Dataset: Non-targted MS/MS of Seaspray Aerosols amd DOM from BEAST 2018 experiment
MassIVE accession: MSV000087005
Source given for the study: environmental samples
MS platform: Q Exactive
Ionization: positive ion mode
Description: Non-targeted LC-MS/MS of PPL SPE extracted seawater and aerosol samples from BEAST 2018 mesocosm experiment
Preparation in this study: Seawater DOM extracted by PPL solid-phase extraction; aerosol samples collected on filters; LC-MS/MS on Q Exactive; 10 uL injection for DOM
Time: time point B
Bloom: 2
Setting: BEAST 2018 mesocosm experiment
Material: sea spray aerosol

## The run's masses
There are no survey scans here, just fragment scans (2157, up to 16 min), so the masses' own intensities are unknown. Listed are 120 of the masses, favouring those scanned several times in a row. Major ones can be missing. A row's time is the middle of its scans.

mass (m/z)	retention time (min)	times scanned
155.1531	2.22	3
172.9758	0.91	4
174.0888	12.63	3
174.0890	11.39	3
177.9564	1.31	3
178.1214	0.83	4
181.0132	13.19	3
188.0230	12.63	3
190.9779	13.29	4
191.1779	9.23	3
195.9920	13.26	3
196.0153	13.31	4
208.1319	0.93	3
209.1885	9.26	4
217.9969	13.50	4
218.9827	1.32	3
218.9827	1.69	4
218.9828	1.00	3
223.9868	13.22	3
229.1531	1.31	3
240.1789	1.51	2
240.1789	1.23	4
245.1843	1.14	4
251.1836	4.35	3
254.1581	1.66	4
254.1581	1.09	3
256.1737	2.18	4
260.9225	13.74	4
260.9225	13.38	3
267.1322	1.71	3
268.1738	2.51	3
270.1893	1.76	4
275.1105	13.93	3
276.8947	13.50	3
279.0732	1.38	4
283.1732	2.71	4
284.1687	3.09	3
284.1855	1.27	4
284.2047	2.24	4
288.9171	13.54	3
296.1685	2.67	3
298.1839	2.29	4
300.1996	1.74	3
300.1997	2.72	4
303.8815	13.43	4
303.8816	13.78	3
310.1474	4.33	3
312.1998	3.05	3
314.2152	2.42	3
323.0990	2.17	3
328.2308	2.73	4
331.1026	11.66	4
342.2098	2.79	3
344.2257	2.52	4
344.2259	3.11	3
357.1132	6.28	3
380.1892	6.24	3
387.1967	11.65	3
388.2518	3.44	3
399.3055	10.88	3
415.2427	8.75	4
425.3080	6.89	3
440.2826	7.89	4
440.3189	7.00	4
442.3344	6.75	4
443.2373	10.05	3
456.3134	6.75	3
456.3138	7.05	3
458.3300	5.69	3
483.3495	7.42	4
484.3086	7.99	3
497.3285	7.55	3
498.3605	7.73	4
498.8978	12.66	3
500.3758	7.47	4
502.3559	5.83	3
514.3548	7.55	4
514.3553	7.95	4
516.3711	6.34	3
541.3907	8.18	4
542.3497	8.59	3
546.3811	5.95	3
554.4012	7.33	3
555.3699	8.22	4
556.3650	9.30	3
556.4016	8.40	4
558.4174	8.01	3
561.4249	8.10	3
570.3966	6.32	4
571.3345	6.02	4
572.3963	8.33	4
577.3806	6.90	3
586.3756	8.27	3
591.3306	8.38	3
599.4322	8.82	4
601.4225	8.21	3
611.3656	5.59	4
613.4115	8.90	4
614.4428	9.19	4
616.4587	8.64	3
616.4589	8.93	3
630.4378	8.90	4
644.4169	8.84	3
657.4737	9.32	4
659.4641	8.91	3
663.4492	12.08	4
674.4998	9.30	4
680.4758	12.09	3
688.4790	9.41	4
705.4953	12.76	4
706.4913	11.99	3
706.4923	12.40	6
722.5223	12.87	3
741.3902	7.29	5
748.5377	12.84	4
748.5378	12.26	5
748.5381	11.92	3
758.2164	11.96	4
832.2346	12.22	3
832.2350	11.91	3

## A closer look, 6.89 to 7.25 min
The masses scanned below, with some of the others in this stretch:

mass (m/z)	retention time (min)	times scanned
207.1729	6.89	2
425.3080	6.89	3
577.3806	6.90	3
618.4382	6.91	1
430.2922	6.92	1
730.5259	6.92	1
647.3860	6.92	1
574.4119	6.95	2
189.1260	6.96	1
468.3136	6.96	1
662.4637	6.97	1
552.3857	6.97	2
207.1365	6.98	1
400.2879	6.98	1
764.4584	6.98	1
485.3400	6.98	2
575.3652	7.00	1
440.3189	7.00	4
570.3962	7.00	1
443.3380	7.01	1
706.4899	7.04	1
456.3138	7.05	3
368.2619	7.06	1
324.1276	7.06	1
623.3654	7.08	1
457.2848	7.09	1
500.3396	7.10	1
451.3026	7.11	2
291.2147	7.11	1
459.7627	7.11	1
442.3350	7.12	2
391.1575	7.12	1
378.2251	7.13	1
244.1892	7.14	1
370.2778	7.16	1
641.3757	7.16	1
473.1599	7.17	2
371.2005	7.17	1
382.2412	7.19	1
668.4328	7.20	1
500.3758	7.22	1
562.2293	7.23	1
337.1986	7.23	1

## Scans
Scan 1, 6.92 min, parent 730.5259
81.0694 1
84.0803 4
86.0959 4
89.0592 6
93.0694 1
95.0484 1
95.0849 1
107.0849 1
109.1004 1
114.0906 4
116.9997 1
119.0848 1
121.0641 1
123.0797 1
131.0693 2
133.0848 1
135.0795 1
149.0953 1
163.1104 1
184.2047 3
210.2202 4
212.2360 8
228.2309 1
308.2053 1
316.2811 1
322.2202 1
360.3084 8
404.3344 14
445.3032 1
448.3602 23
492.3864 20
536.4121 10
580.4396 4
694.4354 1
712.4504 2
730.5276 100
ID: Best ion formula, uncertain: C36H76NO13+. (p = 0.55).
Peaks: 730.5276 C36H76NO13+ precursor; 580.4396 C30H62NO9+ (C6H14O4 lost); 536.4121 C28H58NO8+ (C8H18O5 lost); 492.3864 C26H54NO7+; 448.3602 C24H50NO6+; 404.3344 C22H46NO5+; 360.3084 C20H42NO4+; 308.2053 C14H30NO6+; 228.2309 C14H30NO+; 212.2360 C14H30N+; 210.2202 C14H28N+; 184.2047 C12H26N+; 131.0693 C6H11O3+; 114.0906 C6H12NO+; 89.0592 C4H9O2+; 86.0959 C5H12N+; 84.0803 C5H10N+

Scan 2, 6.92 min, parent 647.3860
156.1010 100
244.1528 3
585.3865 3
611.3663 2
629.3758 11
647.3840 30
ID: Precursor loses H2O to 629.3758. Candidate ion formulas, none certain: C35H55N2O9+ 0.78. The first would be C35H54N2O9 as [M+H]+. Assuming C35H55N2O9+: fragments: 629.3758 C35H53N2O8+, 156.1010 C8H14NO2+. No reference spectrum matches.

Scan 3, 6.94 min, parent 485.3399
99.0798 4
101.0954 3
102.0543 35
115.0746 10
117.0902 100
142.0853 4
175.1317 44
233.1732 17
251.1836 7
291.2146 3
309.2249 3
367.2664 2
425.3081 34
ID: Best ion formula, uncertain: C22H49N2O9+. (p = 0.53).
Peaks: 425.3081 C21H45O8+ (CH4N2O lost); 251.1836 C12H27O5+; 233.1732 C12H25O4+; 175.1317 C9H19O3+; 117.0902 C6H13O2+; 115.0746 C6H11O2+; 102.0543 C4H8NO2+

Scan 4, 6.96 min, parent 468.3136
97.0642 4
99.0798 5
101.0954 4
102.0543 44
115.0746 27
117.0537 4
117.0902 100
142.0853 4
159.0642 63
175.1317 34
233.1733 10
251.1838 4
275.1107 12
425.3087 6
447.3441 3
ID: Best ion formula, uncertain: C22H46NO9+. (p = 0.56).
Peaks: 425.3087 C21H45O8+ (HNCO lost); 251.1838 C12H27O5+; 233.1733 C12H25O4+; 175.1317 C9H19O3+; 159.0642 C7H11O4+; 117.0902 C6H13O2+; 115.0746 C6H11O2+; 102.0543 C4H8NO2+; 99.0798 C6H11O+; 97.0642 C6H9O+

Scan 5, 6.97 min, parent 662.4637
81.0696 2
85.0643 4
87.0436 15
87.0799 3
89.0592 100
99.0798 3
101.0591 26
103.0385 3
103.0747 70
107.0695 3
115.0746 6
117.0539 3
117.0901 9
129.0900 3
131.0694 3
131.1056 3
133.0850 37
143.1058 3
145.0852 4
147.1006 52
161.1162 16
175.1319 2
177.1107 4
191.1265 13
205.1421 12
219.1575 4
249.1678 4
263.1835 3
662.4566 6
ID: C31H68NO13+; most likely C31H64O13 as [M+NH4]+. No structure assigned. (p = 0.82).
Peaks: 662.4566 C31H68NO13+ precursor; 205.1421 C10H21O4+; 191.1265 C9H19O4+; 177.1107 C8H17O4+; 161.1162 C8H17O3+; 147.1006 C7H15O3+; 145.0852 C7H13O3+; 133.0850 C6H13O3+; 117.0901 C6H13O2+; 115.0746 C6H11O2+; 103.0747 C5H11O2+; 101.0591 C5H9O2+; 89.0592 C4H9O2+; 87.0436 C4H7O2+; 85.0643 C5H9O+

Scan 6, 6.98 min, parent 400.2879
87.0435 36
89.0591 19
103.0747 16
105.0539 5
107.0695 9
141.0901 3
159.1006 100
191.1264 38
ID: Best ion formula, uncertain: C18H42NO8+. This spectrum alone may not be enough to confirm it. (p = 0.67).
Peaks: 191.1264 C9H19O4+; 159.1006 C8H15O3+; 107.0695 C4H11O3+; 105.0539 C4H9O3+; 103.0747 C5H11O2+; 89.0591 C4H9O2+; 87.0435 C4H7O2+

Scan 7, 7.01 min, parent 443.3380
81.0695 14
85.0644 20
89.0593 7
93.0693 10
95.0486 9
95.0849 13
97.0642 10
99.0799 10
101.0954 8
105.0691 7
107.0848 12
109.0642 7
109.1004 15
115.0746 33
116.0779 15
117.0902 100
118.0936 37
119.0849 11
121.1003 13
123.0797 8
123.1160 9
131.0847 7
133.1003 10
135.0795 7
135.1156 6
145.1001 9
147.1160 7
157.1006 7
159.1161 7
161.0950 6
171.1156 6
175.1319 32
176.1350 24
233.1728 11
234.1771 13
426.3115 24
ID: Precursor loses NH3 to 426.3115. By mass alone: 171.1156 C13H15+, 159.1161 C12H15+, 157.1006 C12H13+, 147.1160 C11H15+, 145.1001 C11H13+, 135.1156 C10H15+, 135.0795 C9H11O+, 133.1003 C10H13+, 131.0847 C10H11+, 123.1160 C9H15+, 123.0797 C8H11O+, 121.1003 C9H13+, 119.0849 C9H11+, 117.0902 C6H13O2+, 115.0746 C6H11O2+, 109.1004 C8H13+, 109.0642 C7H9O+, 107.0848 C8H11+, 105.0691 C8H9+, 101.0954 C6H13O+, 99.0799 C6H11O+, 97.0642 C6H9O+, 95.0849 C7H11+, 95.0486 C6H7O+, 93.0693 C7H9+, 89.0593 C4H9O2+, 85.0644 C5H9O+, 81.0695 C6H9+. No formula scored well. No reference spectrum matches.

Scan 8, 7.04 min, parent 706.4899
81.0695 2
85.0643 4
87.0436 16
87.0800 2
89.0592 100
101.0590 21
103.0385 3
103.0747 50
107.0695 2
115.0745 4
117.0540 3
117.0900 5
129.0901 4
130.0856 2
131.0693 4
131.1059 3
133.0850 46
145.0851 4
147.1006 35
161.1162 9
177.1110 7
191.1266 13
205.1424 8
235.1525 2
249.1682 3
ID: Best ion formula, uncertain: C33H72NO14+. (p = 0.53).
Peaks: 205.1424 C10H21O4+; 191.1266 C9H19O4+; 177.1110 C8H17O4+; 161.1162 C8H17O3+; 147.1006 C7H15O3+; 133.0850 C6H13O3+; 117.0900 C6H13O2+; 103.0747 C5H11O2+; 101.0590 C5H9O2+; 89.0592 C4H9O2+; 87.0436 C4H7O2+; 85.0643 C5H9O+

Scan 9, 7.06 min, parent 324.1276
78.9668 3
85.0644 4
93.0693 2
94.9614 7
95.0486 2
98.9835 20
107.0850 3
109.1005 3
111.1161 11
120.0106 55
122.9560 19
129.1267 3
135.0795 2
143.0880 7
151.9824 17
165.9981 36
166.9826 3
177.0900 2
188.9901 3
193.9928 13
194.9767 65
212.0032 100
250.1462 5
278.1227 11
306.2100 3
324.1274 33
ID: C13H26NO4S2+; most likely C13H25NO4S2 as [M+H]+. No structure assigned. (p = 0.98).
Peaks: 324.1274 C13H26NO4S2+ precursor; 278.1227 C12H24NO2S2+ (CH2O2 lost); 250.1462 C11H24NO3S+ (C2H2OS lost); 212.0032 C5H10NO4S2+ (C8H16 lost); 194.9767 C5H7O4S2+ (C8H19N lost); 193.9928 C5H8NO3S2+ (C8H18O lost); 165.9981 C4H8NO2S2+ (C9H18O2 lost); 151.9824 C3H6NO2S2+ (C10H20O2 lost); 143.0880 C8H15S+ (C5H11NO4S lost); 122.9560 C2H3O2S2+; 120.0106 C3H6NO2S+; 111.1161 C8H15+; 94.9614 CH3OS2+; 85.0644 C5H9O+
Possible structures for C13H25NO4S2 [M+H]+ (probability): CCCCCCCCOC(=O)CSSCC(N)C(=O)O (in silico), p=0.14; CCCCC(CC)COC(=O)CSSCC(N)C(=O)O (in silico), p=0.05; none of these, p=0.81

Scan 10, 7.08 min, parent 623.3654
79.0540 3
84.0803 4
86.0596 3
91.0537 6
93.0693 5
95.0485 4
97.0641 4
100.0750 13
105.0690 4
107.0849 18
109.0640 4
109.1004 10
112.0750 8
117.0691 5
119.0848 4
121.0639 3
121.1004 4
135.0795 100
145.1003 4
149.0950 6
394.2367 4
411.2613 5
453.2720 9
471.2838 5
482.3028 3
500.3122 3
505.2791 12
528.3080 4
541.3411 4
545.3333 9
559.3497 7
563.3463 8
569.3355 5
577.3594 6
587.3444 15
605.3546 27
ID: Best ion formula, uncertain: C36H51N2O7+. (p = 0.50).
Peaks: 605.3546 C36H49N2O6+ (H2O lost); 587.3444 C36H47N2O5+ (2 H2O lost); 577.3594 C35H49N2O5+ (CH2O2 lost); 559.3497 C35H47N2O4+ (CH2O2 + H2O lost); 545.3333 C34H45N2O4+ (C2H6O3 lost); 505.2791 C31H39NO5+•; 453.2720 C27H37N2O4+ (C9H14O3 lost); 411.2613 C25H35N2O3+; 149.0950 C10H13O+; 135.0795 C9H11O+; 121.1004 C9H13+; 119.0848 C9H11+; 117.0691 C9H9+; 112.0750 C6H10NO+; 109.1004 C8H13+; 107.0849 C8H11+; 100.0750 C5H10NO+; 95.0485 C6H7O+; 93.0693 C7H9+; 91.0537 C7H7+

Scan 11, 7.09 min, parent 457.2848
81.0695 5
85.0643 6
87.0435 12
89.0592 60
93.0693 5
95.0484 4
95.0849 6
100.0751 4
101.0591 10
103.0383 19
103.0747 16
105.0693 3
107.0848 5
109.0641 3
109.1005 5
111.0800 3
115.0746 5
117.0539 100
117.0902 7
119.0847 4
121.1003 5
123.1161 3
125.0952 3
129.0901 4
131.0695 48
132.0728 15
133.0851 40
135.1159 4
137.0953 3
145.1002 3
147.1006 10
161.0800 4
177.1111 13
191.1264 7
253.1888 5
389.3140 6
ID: By mass alone: 147.1006 C7H15O3+, 133.0851 C6H13O3+, 131.0695 C6H11O3+, 117.0902 C6H13O2+, 117.0539 C5H9O3+, 109.1005 C8H13+, 103.0747 C5H11O2+, 103.0383 C4H7O3+, 101.0591 C5H9O2+, 95.0849 C7H11+, 93.0693 C7H9+, 89.0592 C4H9O2+, 87.0435 C4H7O2+, 85.0643 C5H9O+, 81.0695 C6H9+. No formula scored well. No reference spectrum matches.

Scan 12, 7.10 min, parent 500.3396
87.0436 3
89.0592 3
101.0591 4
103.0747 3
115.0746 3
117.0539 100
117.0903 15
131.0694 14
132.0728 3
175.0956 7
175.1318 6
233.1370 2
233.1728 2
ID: C23H50NO10+; most likely C23H46O10 as [M+NH4]+. No structure assigned. (p = 0.90).
Peaks: 175.1318 C9H19O3+; 175.0956 C8H15O4+; 131.0694 C6H11O3+; 117.0903 C6H13O2+; 117.0539 C5H9O3+
Possible structures for C23H46O10 [M+NH4]+ (probability): CC(O)COC(C)COC(C)COC(C)COC(C)COC(C)COC(C)COCC(=O)O (in silico), p=0.12; CC(CO)OCC(C)OCC(C)OCC(C)OCC(C)OCC(C)OCC(C)OCC(=O)O (in silico), p=0.04; CC(O)COC(C)COC(C)COC(C)COC(C)COC(C)COC(C)COC(=O)CO (in silico), p=0.03; none of these, p=0.81

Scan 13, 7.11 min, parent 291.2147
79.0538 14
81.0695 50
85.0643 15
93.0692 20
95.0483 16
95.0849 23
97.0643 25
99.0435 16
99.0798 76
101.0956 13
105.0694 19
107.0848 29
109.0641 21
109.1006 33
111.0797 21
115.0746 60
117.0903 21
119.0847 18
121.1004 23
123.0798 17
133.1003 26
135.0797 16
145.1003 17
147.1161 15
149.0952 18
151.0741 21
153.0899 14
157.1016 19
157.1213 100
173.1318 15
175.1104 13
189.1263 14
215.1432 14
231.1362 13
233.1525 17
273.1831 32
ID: C15H31O5+; most likely C15H30O5 as [M+H]+. No structure assigned. A better scan would help confirm this. (p = 0.78).
Peaks: 189.1263 C13H17O+; 175.1104 C12H15O+; 173.1318 C13H17+; 157.1213 C9H17O2+ (C6H14O3 lost); 153.0899 C9H13O2+; 151.0741 C9H11O2+; 149.0952 C10H13O+; 147.1161 C11H15+; 145.1003 C11H13+; 135.0797 C9H11O+; 133.1003 C10H13+; 123.0798 C8H11O+; 121.1004 C9H13+; 119.0847 C9H11+; 117.0903 C6H13O2+ (C9H18O3 lost); 115.0746 C6H11O2+ (C9H20O3 lost); 111.0797 C7H11O+; 109.1006 C8H13+; 109.0641 C7H9O+; 107.0848 C8H11+; 105.0694 C8H9+; 101.0956 C6H13O+ (C9H18O4 lost); 99.0798 C6H11O+ (C9H20O4 lost); 99.0435 C5H7O2+; 97.0643 C6H9O+; 95.0849 C7H11+; 95.0483 C6H7O+; 93.0692 C7H9+; 85.0643 C5H9O+; 81.0695 C6H9+; 79.0538 C6H7+
Possible structures for C15H30O5 [M+H]+ (probability): C=CCOCC(C)OCC(C)OCC(C)OCC(C)O, p=0.26; C=CCOCC(CC)(CO)COCC(CC)(CO)CO, p=0.19; none of these, p=0.55

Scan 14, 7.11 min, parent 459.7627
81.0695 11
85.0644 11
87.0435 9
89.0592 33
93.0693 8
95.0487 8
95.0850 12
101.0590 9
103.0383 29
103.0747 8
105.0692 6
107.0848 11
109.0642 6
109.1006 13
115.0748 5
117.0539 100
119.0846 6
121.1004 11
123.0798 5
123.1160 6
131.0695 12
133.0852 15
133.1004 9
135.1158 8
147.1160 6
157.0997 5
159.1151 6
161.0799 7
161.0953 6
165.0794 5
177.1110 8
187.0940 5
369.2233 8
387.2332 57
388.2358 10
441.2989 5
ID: By mass alone: 161.0799 C7H13O4+, 159.1151 C12H15+, 157.0997 C12H13+, 147.1160 C11H15+, 135.1158 C10H15+, 133.1004 C10H13+, 133.0852 C6H13O3+, 131.0695 C6H11O3+, 123.1160 C9H15+, 123.0798 C8H11O+, 121.1004 C9H13+, 119.0846 C9H11+, 117.0539 C5H9O3+, 115.0748 C6H11O2+, 109.1006 C8H13+, 109.0642 C7H9O+, 107.0848 C8H11+, 105.0692 C8H9+, 103.0747 C5H11O2+, 103.0383 C4H7O3+, 101.0590 C5H9O2+, 95.0850 C7H11+, 95.0487 C6H7O+, 93.0693 C7H9+, 89.0592 C4H9O2+, 87.0435 C4H7O2+, 85.0644 C5H9O+, 81.0695 C6H9+. No formula scored well. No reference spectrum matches.

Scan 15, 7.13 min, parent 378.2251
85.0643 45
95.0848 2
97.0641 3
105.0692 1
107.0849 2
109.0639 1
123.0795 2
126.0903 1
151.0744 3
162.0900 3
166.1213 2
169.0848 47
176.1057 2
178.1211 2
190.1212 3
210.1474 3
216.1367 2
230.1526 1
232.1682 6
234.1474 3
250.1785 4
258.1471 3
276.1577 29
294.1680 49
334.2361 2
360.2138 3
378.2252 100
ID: The ion is C21H32NO5+. (p = 0.99).
Peaks: 378.2252 C21H32NO5+ precursor; 360.2138 C21H30NO4+ (H2O lost); 294.1680 C16H24NO4+ (C5H8O lost); 276.1577 C16H22NO3+ (C5H10O2 lost); 258.1471 C16H20NO2+ (C5H12O3 lost); 250.1785 C15H24NO2+ (C6H8O3 lost); 234.1474 C14H20NO2+ (C7H12O3 lost); 232.1682 C15H22NO+ (C6H10O4 lost); 216.1367 C14H18NO+ (C7H14O4 lost); 210.1474 C12H20NO2+ (C9H12O3 lost); 190.1212 C12H16NO+ (C9H16O4 lost); 169.0848 C9H13O3+; 162.0900 C10H12NO+; 151.0744 C9H11O2+; 123.0795 C8H11O+; 107.0849 C8H11+; 97.0641 C6H9O+; 95.0848 C7H11+; 85.0643 C5H9O+

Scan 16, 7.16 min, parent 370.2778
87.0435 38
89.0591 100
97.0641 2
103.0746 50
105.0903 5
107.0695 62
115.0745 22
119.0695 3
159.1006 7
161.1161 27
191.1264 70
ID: C17H40NO7+; most likely C17H36O7 as [M+NH4]+. No structure assigned. (p = 0.85).
Peaks: 191.1264 C9H19O4+; 161.1161 C8H17O3+; 159.1006 C8H15O3+; 115.0745 C6H11O2+; 107.0695 C4H11O3+; 105.0903 C5H13O2+; 103.0746 C5H11O2+; 89.0591 C4H9O2+; 87.0435 C4H7O2+

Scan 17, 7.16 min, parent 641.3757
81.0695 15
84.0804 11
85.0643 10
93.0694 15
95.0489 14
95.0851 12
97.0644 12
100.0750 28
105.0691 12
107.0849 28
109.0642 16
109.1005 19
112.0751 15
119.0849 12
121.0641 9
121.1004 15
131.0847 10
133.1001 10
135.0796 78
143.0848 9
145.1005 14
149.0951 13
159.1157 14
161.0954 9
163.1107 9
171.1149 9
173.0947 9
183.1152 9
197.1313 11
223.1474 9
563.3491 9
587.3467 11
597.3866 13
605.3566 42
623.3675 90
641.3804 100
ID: Precursor loses CO2 to 597.3866. By mass alone: 163.1107 C11H15O+, 159.1157 C12H15+, 149.0951 C10H13O+, 145.1005 C11H13+, 143.0848 C11H11+, 135.0796 C9H11O+, 133.1001 C10H13+, 131.0847 C10H11+, 121.1004 C9H13+, 121.0641 C8H9O+, 119.0849 C9H11+, 112.0751 C6H10NO+, 109.1005 C8H13+, 109.0642 C7H9O+, 107.0849 C8H11+, 105.0691 C8H9+, 100.0750 C5H10NO+, 97.0644 C6H9O+, 95.0851 C7H11+, 95.0489 C6H7O+, 93.0694 C7H9+, 85.0643 C5H9O+, 84.0804 C5H10N+, 81.0695 C6H9+. No formula scored well. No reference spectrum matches.

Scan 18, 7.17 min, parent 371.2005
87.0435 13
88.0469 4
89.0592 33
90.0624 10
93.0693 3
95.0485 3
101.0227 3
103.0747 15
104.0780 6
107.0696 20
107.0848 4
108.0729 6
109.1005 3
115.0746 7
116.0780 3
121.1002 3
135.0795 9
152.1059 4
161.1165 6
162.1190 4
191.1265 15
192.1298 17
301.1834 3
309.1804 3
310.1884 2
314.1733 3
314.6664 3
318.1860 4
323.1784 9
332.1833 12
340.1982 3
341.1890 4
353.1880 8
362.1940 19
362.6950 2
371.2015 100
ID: Precursor loses CH2O to 341.1890. By mass alone: 161.1165 C8H17O3+, 152.1059 C9H14NO+, 135.0795 C9H11O+, 121.1002 C9H13+, 115.0746 C6H11O2+, 109.1005 C8H13+, 107.0848 C8H11+, 107.0696 C4H11O3+, 103.0747 C5H11O2+, 101.0227 C4H5O3+, 95.0485 C6H7O+, 93.0693 C7H9+, 89.0592 C4H9O2+, 87.0435 C4H7O2+. No formula scored well. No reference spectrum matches.

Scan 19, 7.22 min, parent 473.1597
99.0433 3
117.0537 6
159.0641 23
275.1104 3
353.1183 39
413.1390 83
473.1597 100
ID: Tentatively CC(=O)OCC(COC(C)=O)OCC(COC(COC(C)=O)COC(C)=O)OC(C)=O or a related isomer (C19H30O12, [M+Na]+). (p = 0.51).
Peaks: 473.1597 C19H30NaO12+ precursor; 413.1390 C17H26NaO10+ (C2H4O2 lost); 353.1183 C15H22NaO8+ (C4H8O4 lost); 159.0641 C7H11O4+; 117.0537 C5H9O3+
Possible structures for C19H30O12 [M+Na]+ (probability): CC(=O)OCC(COC(C)=O)OCC(COC(COC(C)=O)COC(C)=O)OC(C)=O, p=0.23; CC(=O)OCC(COCC(COC(C)=O)OC(COC(C)=O)COC(C)=O)OC(C)=O, p=0.12; CC(=O)OCC(COCC(COCC(COC(C)=O)OC(C)=O)OC(C)=O)OC(C)=O (in silico), p=0.03; CC(=O)OCC(COCC(COC(C)=O)OC(C)=O)OCC(COC(C)=O)OC(C)=O (in silico), p=0.03; none of these, p=0.59

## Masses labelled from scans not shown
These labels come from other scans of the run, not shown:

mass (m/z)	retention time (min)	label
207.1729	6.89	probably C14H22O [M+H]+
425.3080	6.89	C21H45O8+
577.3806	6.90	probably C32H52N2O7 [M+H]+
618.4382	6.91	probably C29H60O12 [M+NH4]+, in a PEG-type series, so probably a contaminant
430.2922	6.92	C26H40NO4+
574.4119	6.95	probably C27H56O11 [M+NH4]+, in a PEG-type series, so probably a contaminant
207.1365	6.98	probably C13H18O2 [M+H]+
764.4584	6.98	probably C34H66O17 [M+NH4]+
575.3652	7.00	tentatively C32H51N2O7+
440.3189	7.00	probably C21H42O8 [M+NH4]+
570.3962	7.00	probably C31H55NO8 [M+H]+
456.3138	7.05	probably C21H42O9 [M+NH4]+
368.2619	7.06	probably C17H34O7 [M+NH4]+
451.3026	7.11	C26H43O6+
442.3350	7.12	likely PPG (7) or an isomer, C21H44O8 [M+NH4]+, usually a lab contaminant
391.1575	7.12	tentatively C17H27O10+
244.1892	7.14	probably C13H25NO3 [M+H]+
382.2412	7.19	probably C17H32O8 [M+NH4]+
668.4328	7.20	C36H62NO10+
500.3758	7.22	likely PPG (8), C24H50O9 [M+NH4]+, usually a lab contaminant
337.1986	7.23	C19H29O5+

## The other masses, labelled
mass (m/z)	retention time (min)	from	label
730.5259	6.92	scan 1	tentatively C36H76NO13+, in a PEG-type series, so probably a contaminant
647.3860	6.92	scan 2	unassigned
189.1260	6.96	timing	probably [M+H-H2O]+ of the molecule that gives 207.1365 (C13H18O2)
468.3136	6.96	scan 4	tentatively C22H46NO9+
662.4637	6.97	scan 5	probably C31H64O13 [M+NH4]+, in a PEG-type series, so probably a contaminant
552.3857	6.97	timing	probably [M+H-H2O]+ of the molecule that gives 570.3962 (C31H55NO8)
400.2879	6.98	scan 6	tentatively C18H42NO8+
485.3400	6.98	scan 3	tentatively C22H49N2O9+
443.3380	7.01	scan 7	unassigned
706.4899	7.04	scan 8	tentatively C33H72NO14+, in a PEG-type series, so probably a contaminant
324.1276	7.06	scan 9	probably C13H25NO4S2 [M+H]+
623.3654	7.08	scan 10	tentatively C36H51N2O7+
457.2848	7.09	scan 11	unassigned
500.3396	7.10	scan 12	probably C23H46O10 [M+NH4]+
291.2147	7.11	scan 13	probably C15H30O5 [M+H]+
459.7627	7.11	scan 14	unassigned
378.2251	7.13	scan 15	C21H32NO5+
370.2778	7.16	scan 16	probably C17H36O7 [M+NH4]+
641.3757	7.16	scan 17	unassigned
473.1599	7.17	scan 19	tentatively CC(=O)OCC(COC(C)=O)OCC(COC(COC(C)=O)COC(C)=O)OC(C)=O or an isomer, C19H30O12 [M+Na]+, usually a lab contaminant
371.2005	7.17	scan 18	unassigned
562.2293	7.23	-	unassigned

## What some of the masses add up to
- At 6.98 min, 2 masses probably come from one molecule, C13H18O2: 207.1365 [M+H]+ and 189.1260 [M+H-H2O]+.
- At 7.00 min, 2 masses probably come from one molecule, C31H55NO8: 570.3962 [M+H]+ and 552.3857 [M+H-H2O]+.